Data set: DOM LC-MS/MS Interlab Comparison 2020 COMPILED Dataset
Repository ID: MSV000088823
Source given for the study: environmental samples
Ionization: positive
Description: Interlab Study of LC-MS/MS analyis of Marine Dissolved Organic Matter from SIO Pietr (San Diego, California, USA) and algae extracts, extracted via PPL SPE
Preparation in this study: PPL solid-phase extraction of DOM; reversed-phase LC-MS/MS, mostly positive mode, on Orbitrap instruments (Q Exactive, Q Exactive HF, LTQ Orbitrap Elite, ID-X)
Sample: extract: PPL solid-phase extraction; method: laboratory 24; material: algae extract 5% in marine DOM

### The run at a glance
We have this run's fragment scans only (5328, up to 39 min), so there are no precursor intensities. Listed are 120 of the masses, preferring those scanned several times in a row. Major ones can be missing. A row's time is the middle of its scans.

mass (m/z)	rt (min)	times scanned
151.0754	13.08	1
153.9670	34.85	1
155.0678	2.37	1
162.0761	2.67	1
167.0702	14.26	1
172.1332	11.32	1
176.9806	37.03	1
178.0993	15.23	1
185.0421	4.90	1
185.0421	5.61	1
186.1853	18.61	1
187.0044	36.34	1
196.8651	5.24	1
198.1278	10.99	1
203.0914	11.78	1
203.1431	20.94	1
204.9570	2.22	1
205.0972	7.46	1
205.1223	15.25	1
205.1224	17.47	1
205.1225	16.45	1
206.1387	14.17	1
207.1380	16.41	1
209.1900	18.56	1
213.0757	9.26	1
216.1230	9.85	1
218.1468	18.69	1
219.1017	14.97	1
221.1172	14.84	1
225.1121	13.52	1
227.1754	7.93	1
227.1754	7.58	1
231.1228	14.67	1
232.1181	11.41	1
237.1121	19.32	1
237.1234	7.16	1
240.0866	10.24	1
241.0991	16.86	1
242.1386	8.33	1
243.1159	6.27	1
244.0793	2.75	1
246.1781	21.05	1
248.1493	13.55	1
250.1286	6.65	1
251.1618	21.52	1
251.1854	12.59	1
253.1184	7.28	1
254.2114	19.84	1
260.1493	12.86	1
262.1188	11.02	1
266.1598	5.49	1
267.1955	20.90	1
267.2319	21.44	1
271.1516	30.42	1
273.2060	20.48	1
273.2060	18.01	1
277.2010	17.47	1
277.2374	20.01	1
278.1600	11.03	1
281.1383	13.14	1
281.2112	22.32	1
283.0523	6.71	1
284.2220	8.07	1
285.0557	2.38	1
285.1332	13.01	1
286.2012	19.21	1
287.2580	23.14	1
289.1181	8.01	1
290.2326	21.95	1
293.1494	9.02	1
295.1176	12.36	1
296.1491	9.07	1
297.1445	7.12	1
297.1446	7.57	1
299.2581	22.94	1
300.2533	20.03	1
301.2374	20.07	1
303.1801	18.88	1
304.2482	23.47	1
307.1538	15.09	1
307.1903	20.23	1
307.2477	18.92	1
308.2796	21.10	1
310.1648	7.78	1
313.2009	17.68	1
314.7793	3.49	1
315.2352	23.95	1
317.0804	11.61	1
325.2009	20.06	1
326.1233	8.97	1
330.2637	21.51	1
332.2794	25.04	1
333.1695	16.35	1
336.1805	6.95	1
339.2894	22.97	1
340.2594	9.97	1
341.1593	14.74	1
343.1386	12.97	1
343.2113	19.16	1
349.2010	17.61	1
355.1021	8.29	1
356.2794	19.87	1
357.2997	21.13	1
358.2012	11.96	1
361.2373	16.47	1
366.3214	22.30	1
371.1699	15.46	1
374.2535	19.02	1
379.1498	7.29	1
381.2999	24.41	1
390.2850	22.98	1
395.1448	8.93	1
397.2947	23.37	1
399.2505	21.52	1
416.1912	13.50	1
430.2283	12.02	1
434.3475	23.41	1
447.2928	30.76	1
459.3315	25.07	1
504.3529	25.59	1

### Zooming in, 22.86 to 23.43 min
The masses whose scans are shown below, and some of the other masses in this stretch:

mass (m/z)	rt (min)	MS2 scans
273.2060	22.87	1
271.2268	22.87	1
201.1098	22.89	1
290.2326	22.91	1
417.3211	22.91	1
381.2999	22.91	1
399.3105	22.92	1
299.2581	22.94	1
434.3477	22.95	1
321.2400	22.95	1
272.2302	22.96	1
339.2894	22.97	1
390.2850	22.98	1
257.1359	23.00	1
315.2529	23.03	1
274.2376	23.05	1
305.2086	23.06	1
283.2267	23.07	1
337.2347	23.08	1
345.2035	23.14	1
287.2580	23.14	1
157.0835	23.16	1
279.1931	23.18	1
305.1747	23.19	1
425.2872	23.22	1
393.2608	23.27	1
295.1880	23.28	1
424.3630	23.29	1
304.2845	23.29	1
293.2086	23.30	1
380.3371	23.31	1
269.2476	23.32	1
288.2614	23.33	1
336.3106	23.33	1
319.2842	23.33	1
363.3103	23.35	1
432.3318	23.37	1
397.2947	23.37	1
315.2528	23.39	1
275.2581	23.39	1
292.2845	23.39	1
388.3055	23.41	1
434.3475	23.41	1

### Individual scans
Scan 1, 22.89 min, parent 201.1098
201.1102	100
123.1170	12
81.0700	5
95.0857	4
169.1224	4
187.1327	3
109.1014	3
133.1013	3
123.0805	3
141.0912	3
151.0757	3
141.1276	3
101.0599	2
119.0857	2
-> Best ion formula, uncertain: C8H18NaO4+. This spectrum alone may not be enough to confirm it.

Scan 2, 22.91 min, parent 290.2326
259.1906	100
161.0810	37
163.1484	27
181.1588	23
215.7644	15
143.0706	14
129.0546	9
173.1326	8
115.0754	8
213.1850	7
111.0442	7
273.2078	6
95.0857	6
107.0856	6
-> Ion C15H32NO4+, likely [M+NH4]+ of C15H28O4; structure open. Confidence 0.96. Class: Fatty Acyls.
Annotated peaks:
  95.0857 C7H11+
  107.0856 C8H11+
  111.0442 C6H7O2+
  115.0754 C6H11O2+
  129.0546 C6H9O3+
  143.0706 C7H11O3+
  161.0810 C7H13O4+
  163.1484 C12H19+
  173.1326 C13H17+
  181.1588 C12H21O+
  213.1850 C13H25O2+ (loss of C2H7NO2)
  259.1906 C14H27O4+ (loss of CH5N)
Ranked candidates for C15H28O4 [M+NH4]+:
  Dimethyl brassylate, COC(=O)CCCCCCCCCCCC(=O)OC (18%)
  not listed (82%)

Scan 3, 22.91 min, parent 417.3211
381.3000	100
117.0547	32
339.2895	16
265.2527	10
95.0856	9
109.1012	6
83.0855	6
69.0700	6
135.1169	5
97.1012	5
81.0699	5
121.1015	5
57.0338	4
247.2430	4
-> Best ion formula, uncertain: C23H45O6+.
Annotated peaks:
  57.0338 C3H5O+
  69.0700 C5H9+
  81.0699 C6H9+
  83.0855 C6H11+
  95.0856 C7H11+
  97.1012 C7H13+
  109.1012 C8H13+
  117.0547 C5H9O3+
  121.1015 C9H13+
  135.1169 C10H15+
  265.2527 C18H33O+
  339.2895 C21H39O3+ (loss of C2H6O3)
  381.3000 C23H41O4+ (loss of 2 H2O)

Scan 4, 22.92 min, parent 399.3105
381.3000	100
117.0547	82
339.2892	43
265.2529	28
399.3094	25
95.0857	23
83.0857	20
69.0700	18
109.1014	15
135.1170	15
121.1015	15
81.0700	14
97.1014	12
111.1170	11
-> Best ion formula, uncertain: C23H43O5+.
Annotated peaks:
  69.0700 C5H9+
  81.0700 C6H9+
  83.0857 C6H11+
  95.0857 C7H11+
  97.1014 C7H13+
  109.1014 C8H13+
  111.1170 C8H15+
  117.0547 C5H9O3+
  121.1015 C9H13+
  135.1170 C10H15+
  265.2529 C18H33O+
  339.2892 C21H39O3+ (loss of C2H4O2)
  381.3000 C23H41O4+ (loss of H2O)
  399.3094 C23H43O5+ (precursor)

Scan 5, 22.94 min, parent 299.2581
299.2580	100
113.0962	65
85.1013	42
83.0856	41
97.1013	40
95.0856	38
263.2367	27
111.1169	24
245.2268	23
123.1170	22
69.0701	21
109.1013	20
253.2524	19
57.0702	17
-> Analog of FA 18:2; mass difference +18.0106, +H2O. That gives C18H35O3+. The formula is firmer than the structure.
Annotated peaks:
  57.0702 C4H9+
  69.0701 C5H9+
  83.0856 C6H11+
  85.1013 C6H13+
  95.0856 C7H11+
  97.1013 C7H13+
  109.1013 C8H13+
  111.1169 C8H15+
  113.0962 C7H13O+
  123.1170 C9H15+
  245.2268 C18H29+ (loss of 3 H2O)
  263.2367 C18H31O+ (loss of 2 H2O)
  299.2580 C18H35O3+ (precursor)

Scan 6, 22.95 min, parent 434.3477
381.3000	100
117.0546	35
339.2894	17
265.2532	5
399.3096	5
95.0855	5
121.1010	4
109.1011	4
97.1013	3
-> Best ion formula, uncertain: C23H48NO6+.
Annotated peaks:
  95.0855 C7H11+
  117.0546 C5H9O3+
  121.1010 C9H13+
  339.2894 C21H39O3+
  381.3000 C23H41O4+ (loss of 2 H2O + NH3)
  399.3096 C23H43O5+ (loss of H2O + NH3)

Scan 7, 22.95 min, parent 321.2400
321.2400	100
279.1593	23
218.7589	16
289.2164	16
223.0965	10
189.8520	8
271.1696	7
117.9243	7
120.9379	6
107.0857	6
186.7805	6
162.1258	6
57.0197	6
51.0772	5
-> The ion is C18H34NaO3+. Another ion of the same compound would help confirm this.

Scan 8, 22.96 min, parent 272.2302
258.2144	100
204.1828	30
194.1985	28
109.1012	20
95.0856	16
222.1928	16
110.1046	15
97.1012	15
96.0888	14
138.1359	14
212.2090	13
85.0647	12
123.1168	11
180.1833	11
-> Best ion formula, uncertain: C16H31O3+. What was isolated is the M+1 isotope of that ion.

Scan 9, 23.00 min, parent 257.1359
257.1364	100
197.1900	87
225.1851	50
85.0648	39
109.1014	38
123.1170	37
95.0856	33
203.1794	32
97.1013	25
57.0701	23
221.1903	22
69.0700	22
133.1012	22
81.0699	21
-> Small ions: 133.1012 C10H13+, 97.1013 C7H13+, 95.0856 C7H11+, 85.0648 C5H9O+, 81.0699 C6H9+, 69.0700 C5H9+, 57.0701 C4H9+.

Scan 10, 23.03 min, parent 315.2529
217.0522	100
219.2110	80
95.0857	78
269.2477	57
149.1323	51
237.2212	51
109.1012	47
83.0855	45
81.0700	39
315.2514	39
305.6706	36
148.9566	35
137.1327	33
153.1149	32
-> Ion C18H35O4+, likely [M+H]+ of C18H34O4; structure open. Confidence 0.91.
Annotated peaks:
  81.0700 C6H9+
  83.0855 C6H11+
  95.0857 C7H11+
  109.1012 C8H13+
  137.1327 C10H17+
  149.1323 C11H17+
  219.2110 C16H27+
  237.2212 C16H29O+ (loss of C2H6O3)
  269.2477 C17H33O2+ (loss of CH2O2)
  315.2514 C18H35O4+ (precursor)

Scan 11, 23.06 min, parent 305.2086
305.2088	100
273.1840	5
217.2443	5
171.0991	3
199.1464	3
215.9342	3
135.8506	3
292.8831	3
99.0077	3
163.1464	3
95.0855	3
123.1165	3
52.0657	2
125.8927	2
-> The ion is C17H30NaO3+. Another ion of the same compound would help confirm this.

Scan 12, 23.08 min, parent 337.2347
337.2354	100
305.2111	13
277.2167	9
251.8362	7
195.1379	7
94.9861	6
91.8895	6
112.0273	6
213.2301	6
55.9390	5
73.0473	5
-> The ion is C18H34NaO4+. Another ion of the same compound would help confirm this.

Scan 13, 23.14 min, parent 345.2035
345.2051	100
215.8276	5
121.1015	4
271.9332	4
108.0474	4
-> Best ion formula, uncertain: C19H30NaO4+. Another ion of the same compound would help confirm this.

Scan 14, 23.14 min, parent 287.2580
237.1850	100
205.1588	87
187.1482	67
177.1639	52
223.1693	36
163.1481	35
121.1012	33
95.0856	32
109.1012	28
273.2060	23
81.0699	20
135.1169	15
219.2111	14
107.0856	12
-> Ion C17H35O3+, likely [M+H]+ of C17H34O3; structure open. Much of the strong signal is not assigned to this ion.

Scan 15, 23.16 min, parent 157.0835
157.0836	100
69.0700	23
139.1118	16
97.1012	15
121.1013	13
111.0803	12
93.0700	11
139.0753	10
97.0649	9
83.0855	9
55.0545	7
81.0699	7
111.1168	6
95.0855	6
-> Ion C6H14NaO3+, likely [M+Na]+ of C6H14O3; structure open.

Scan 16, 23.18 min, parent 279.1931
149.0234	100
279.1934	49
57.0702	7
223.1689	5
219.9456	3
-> The ion is C15H28NaO3+. Another ion of the same compound would help confirm this.

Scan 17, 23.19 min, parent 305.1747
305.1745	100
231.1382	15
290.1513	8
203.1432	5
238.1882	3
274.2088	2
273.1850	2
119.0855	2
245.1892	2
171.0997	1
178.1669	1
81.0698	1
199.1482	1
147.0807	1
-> The ion is C18H25O4+. Confidence 0.99.
Annotated peaks:
  81.0698 C6H9+
  119.0855 C9H11+
  147.0807 C10H11O+
  199.1482 C15H19+
  203.1432 C14H19O+
  231.1382 C15H19O2+ (loss of C3H6O2)
  290.1513 C17H22O4+•
  305.1745 C18H25O4+ (precursor)

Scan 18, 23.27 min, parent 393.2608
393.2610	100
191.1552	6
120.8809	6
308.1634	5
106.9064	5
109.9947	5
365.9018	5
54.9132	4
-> Best ion formula, uncertain: C21H38NaO5+. Another ion of the same compound would help confirm this.

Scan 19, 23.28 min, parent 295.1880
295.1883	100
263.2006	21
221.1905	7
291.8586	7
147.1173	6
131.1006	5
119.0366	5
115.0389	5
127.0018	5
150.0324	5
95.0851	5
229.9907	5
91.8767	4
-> The ion is C15H28NaO4+. Another ion of the same compound would help confirm this.

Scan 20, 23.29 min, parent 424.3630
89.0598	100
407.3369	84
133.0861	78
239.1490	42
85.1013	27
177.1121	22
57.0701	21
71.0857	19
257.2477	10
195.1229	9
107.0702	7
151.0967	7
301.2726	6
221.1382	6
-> Likely Laureth-5, CCCCCCCCCCCCOCCOCCOCCOCCOCCO or a close isomer (C22H46O6, [M+NH4]+). Confidence 0.80. Class: Organooxygen compounds.
Annotated peaks:
  57.0701 C4H9+
  71.0857 C5H11+
  85.1013 C6H13+
  107.0702 C4H11O3+
  151.0967 C6H15O4+
  195.1229 C8H19O5+
  239.1490 C10H23O6+
  407.3369 C22H47O6+ (loss of NH3)

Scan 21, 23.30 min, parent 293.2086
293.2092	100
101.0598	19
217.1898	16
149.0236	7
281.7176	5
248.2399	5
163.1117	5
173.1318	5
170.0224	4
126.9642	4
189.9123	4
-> Best ion formula, uncertain: C16H30NaO3+. Another ion of the same compound would help confirm this.

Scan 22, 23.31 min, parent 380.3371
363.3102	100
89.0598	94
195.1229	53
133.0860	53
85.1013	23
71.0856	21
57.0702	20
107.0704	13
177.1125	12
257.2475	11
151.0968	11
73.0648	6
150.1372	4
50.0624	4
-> Likely 3,6,9,12-Tetraoxatetracosan-1-ol, CCCCCCCCCCCCOCCOCCOCCOCCO or a close isomer (C20H42O5, [M+NH4]+). Confidence 0.81. Class: Organooxygen compounds.
Annotated peaks:
  57.0702 C4H9+
  71.0856 C5H11+
  73.0648 C4H9O+
  85.1013 C6H13+
  107.0704 C4H11O3+
  151.0968 C6H15O4+
  195.1229 C8H19O5+
  363.3102 C20H43O5+ (loss of NH3)

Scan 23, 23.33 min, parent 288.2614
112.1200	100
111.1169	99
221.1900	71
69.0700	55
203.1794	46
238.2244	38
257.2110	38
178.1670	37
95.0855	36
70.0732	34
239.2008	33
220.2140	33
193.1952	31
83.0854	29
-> Ion C17H35O3+, likely [M+H]+ of C17H34O3; structure open. What was isolated is the M+1 isotope of that ion. Confidence 0.84.

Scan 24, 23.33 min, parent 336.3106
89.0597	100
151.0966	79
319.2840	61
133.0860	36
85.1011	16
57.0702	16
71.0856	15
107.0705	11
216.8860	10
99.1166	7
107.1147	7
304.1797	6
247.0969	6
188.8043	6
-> Tentatively Triethylene Glycol Monododecyl Ether, CCCCCCCCCCCCOCCOCCOCCO or a related isomer (C18H38O4, [M+NH4]+). Confidence 0.57. Class: Organooxygen compounds.
Annotated peaks:
  57.0702 C4H9+
  71.0856 C5H11+
  85.1011 C6H13+
  99.1166 C7H15+
  107.0705 C4H11O3+
  151.0966 C6H15O4+
  319.2840 C18H39O4+ (loss of NH3)

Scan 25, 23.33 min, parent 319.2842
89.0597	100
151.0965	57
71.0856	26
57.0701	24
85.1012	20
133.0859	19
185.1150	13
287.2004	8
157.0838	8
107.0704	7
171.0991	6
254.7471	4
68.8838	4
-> Appears at about the same time as scan 24, and together they fit one molecule, C18H38O4, as [M+NH4]+ there and [M+H]+ here. [M+H]+ of Triethylene Glycol Monododecyl Ether (C18H38O4); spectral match. CCCCCCCCCCCCOCCOCCOCCO Chain, branch and double-bond positions are not determined.
Annotated peaks:
  57.0701 C4H9+
  71.0856 C5H11+
  85.1012 C6H13+
  107.0704 C4H11O3+
  151.0965 C6H15O4+

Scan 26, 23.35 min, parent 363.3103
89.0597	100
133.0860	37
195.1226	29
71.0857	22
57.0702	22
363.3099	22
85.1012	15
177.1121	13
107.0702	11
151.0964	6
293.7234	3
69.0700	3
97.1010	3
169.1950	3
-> Appears at about the same time as scan 22, and the two masses fit one molecule, C20H42O5, as [M+NH4]+ there and [M+H]+ here. [M+H]+, C20H42O5, CCCCCCCCCCCCOCCOCCOCCOCCO, 3,6,9,12-Tetraoxatetracosan-1-ol [level 2] Chain, branch and double-bond positions are not determined.
Annotated peaks:
  57.0702 C4H9+
  69.0700 C5H9+
  71.0857 C5H11+
  85.1012 C6H13+
  97.1010 C7H13+
  107.0702 C4H11O3+
  151.0964 C6H15O4+
  169.1950 C12H25+
  195.1226 C8H19O5+
  363.3099 C20H43O5+ (precursor)

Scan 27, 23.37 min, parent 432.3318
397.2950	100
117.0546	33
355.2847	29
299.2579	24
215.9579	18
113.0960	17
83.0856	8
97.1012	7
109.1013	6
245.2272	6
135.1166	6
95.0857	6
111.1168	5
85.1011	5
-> Best ion formula, uncertain: C23H46NO6+.
Annotated peaks:
  83.0856 C6H11+
  85.1011 C6H13+
  95.0857 C7H11+
  97.1012 C7H13+
  109.1013 C8H13+
  111.1168 C8H15+
  113.0960 C7H13O+
  117.0546 C5H9O3+
  135.1166 C10H15+
  299.2579 C18H35O3+
  355.2847 C21H39O4+ (loss of C2H7NO2)
  397.2950 C23H41O5+ (loss of H2O + NH3)

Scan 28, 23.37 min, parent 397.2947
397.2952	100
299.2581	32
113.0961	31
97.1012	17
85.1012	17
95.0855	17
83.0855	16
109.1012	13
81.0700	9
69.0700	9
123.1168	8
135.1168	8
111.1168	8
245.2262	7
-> The ion is C23H41O5+. Confidence 0.96.
Annotated peaks:
  69.0700 C5H9+
  81.0700 C6H9+
  83.0855 C6H11+
  85.1012 C6H13+
  95.0855 C7H11+
  97.1012 C7H13+
  109.1012 C8H13+
  111.1168 C8H15+
  113.0961 C7H13O+
  123.1168 C9H15+
  135.1168 C10H15+
  245.2262 C18H29+
  299.2581 C18H35O3+ (loss of C5H6O2)
  397.2952 C23H41O5+ (precursor)

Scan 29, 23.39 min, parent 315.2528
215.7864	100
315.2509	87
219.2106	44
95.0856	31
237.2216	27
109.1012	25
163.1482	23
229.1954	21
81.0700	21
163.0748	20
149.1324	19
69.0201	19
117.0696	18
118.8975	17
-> Ion C18H35O4+, likely [M+H]+ of C18H34O4; structure open. A better scan would help confirm this. Confidence 0.90.
Annotated peaks:
  81.0700 C6H9+
  95.0856 C7H11+
  109.1012 C8H13+
  117.0696 C9H9+
  149.1324 C11H17+
  163.1482 C12H19+
  219.2106 C16H27+
  229.1954 C17H25+
  237.2216 C16H29O+ (loss of C2H6O3)
  315.2509 C18H35O4+ (precursor)

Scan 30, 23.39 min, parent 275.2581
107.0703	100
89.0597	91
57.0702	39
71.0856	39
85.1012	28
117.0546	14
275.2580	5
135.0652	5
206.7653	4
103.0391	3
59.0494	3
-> The ion is C16H35O3+. Confidence 1.00. Class: Organooxygen compounds.
Annotated peaks:
  57.0702 C4H9+
  71.0856 C5H11+
  85.1012 C6H13+
  107.0703 C4H11O3+
  275.2580 C16H35O3+ (precursor)

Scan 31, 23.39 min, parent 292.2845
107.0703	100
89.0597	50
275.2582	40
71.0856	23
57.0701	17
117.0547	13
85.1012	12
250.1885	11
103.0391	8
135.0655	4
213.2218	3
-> Tentatively 2-(2-dodecoxyethoxy)ethanol, CCCCCCCCCCCCOCCOCCO or a related isomer (C16H34O3, [M+NH4]+). Confidence 0.55. Class: Organooxygen compounds.
Annotated peaks:
  57.0701 C4H9+
  71.0856 C5H11+
  85.1012 C6H13+
  107.0703 C4H11O3+
  275.2582 C16H35O3+ (loss of NH3)

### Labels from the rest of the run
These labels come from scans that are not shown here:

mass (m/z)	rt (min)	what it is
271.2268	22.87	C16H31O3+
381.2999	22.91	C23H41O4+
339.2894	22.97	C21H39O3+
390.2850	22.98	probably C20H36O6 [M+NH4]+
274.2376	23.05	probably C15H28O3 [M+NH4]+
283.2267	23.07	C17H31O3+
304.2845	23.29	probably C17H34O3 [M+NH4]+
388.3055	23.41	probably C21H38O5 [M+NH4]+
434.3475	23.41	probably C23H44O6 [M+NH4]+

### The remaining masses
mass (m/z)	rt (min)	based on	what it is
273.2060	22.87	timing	probably [M+H]+ of the molecule that gives 290.2326 (C15H28O4)
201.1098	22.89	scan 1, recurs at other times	tentatively C8H18NaO4+ (perhaps background, or a peak's tail)
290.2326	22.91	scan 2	probably C15H28O4 [M+NH4]+
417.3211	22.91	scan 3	tentatively C23H45O6+
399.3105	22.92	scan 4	tentatively C23H43O5+
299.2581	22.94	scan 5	C18H35O3+
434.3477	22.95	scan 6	tentatively C23H48NO6+
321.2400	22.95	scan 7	probably C18H34NaO3+
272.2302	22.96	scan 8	perhaps an isotope peak of C16H31O3+
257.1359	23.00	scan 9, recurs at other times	no label (perhaps background, or a peak's tail)
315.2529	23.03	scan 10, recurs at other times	probably C18H34O4 [M+H]+ (perhaps background, or a peak's tail)
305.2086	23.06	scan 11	probably C17H30NaO3+
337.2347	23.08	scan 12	probably C18H34NaO4+
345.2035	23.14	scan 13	tentatively C19H30NaO4+
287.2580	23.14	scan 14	probably C17H34O3 [M+H]+ (the spectrum may be mixed)
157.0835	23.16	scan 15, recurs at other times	probably C6H14O3 [M+Na]+ (perhaps background, or a peak's tail)
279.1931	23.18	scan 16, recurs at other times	probably C15H28NaO3+ (perhaps background, or a peak's tail)
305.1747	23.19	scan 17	C18H25O4+
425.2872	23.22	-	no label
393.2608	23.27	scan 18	tentatively C21H38NaO5+
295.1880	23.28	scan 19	probably C15H28NaO4+
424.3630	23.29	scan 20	likely Laureth-5 or an isomer, C22H46O6 [M+NH4]+, usually a lab contaminant
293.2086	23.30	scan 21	tentatively C16H30NaO3+
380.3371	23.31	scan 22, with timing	probably [M+NH4]+ of the molecule that gives 363.3103 (putatively 3,6,9,12-Tetraoxatetracosan-1-ol or an isomer), usually a lab contaminant
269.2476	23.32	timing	probably [M+H-H2O]+ of the molecule that gives 304.2845 (C17H34O3)
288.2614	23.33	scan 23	perhaps an isotope peak of C17H35O3+
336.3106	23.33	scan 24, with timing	probably [M+NH4]+ of the molecule that gives 319.2842 (putatively Triethylene Glycol Monododecyl Ether or an isomer), usually a lab contaminant
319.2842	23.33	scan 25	putatively Triethylene Glycol Monododecyl Ether or an isomer, C18H38O4 [M+H]+, usually a lab contaminant
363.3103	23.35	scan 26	putatively 3,6,9,12-Tetraoxatetracosan-1-ol or an isomer, C20H42O5 [M+H]+, usually a lab contaminant
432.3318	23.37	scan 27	tentatively C23H46NO6+
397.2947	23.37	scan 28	C23H41O5+
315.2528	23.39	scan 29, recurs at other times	probably C18H34O4 [M+H]+ (perhaps background, or a peak's tail)
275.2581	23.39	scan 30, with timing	probably [M+H]+ of the molecule that gives 292.2845 (tentatively 2-(2-dodecoxyethoxy)ethanol or an isomer), usually a lab contaminant
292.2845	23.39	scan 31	tentatively 2-(2-dodecoxyethoxy)ethanol or an isomer, C16H34O3 [M+NH4]+, usually a lab contaminant

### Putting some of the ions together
- At 22.91 min, 2 masses probably come from one molecule, C15H28O4: 290.2326 [M+NH4]+ and 273.2060 [M+H]+.
- At 23.29 min, 2 masses probably come from one molecule, C17H34O3: 304.2845 [M+NH4]+ and 269.2476 [M+H-H2O]+.
- At 23.33 min, 2 masses probably come from one molecule, putatively Triethylene Glycol Monododecyl Ether or an isomer (C18H38O4), usually a lab contaminant: 319.2842 [M+H]+ and 336.3106 [M+NH4]+.
- At 23.35 min, 2 masses probably come from one molecule, putatively 3,6,9,12-Tetraoxatetracosan-1-ol or an isomer (C20H42O5), usually a lab contaminant: 363.3103 [M+H]+ and 380.3371 [M+NH4]+.
- At 23.39 min, 2 masses probably come from one molecule, tentatively 2-(2-dodecoxyethoxy)ethanol or an isomer (C16H34O3), usually a lab contaminant: 292.2845 [M+NH4]+ and 275.2581 [M+H]+.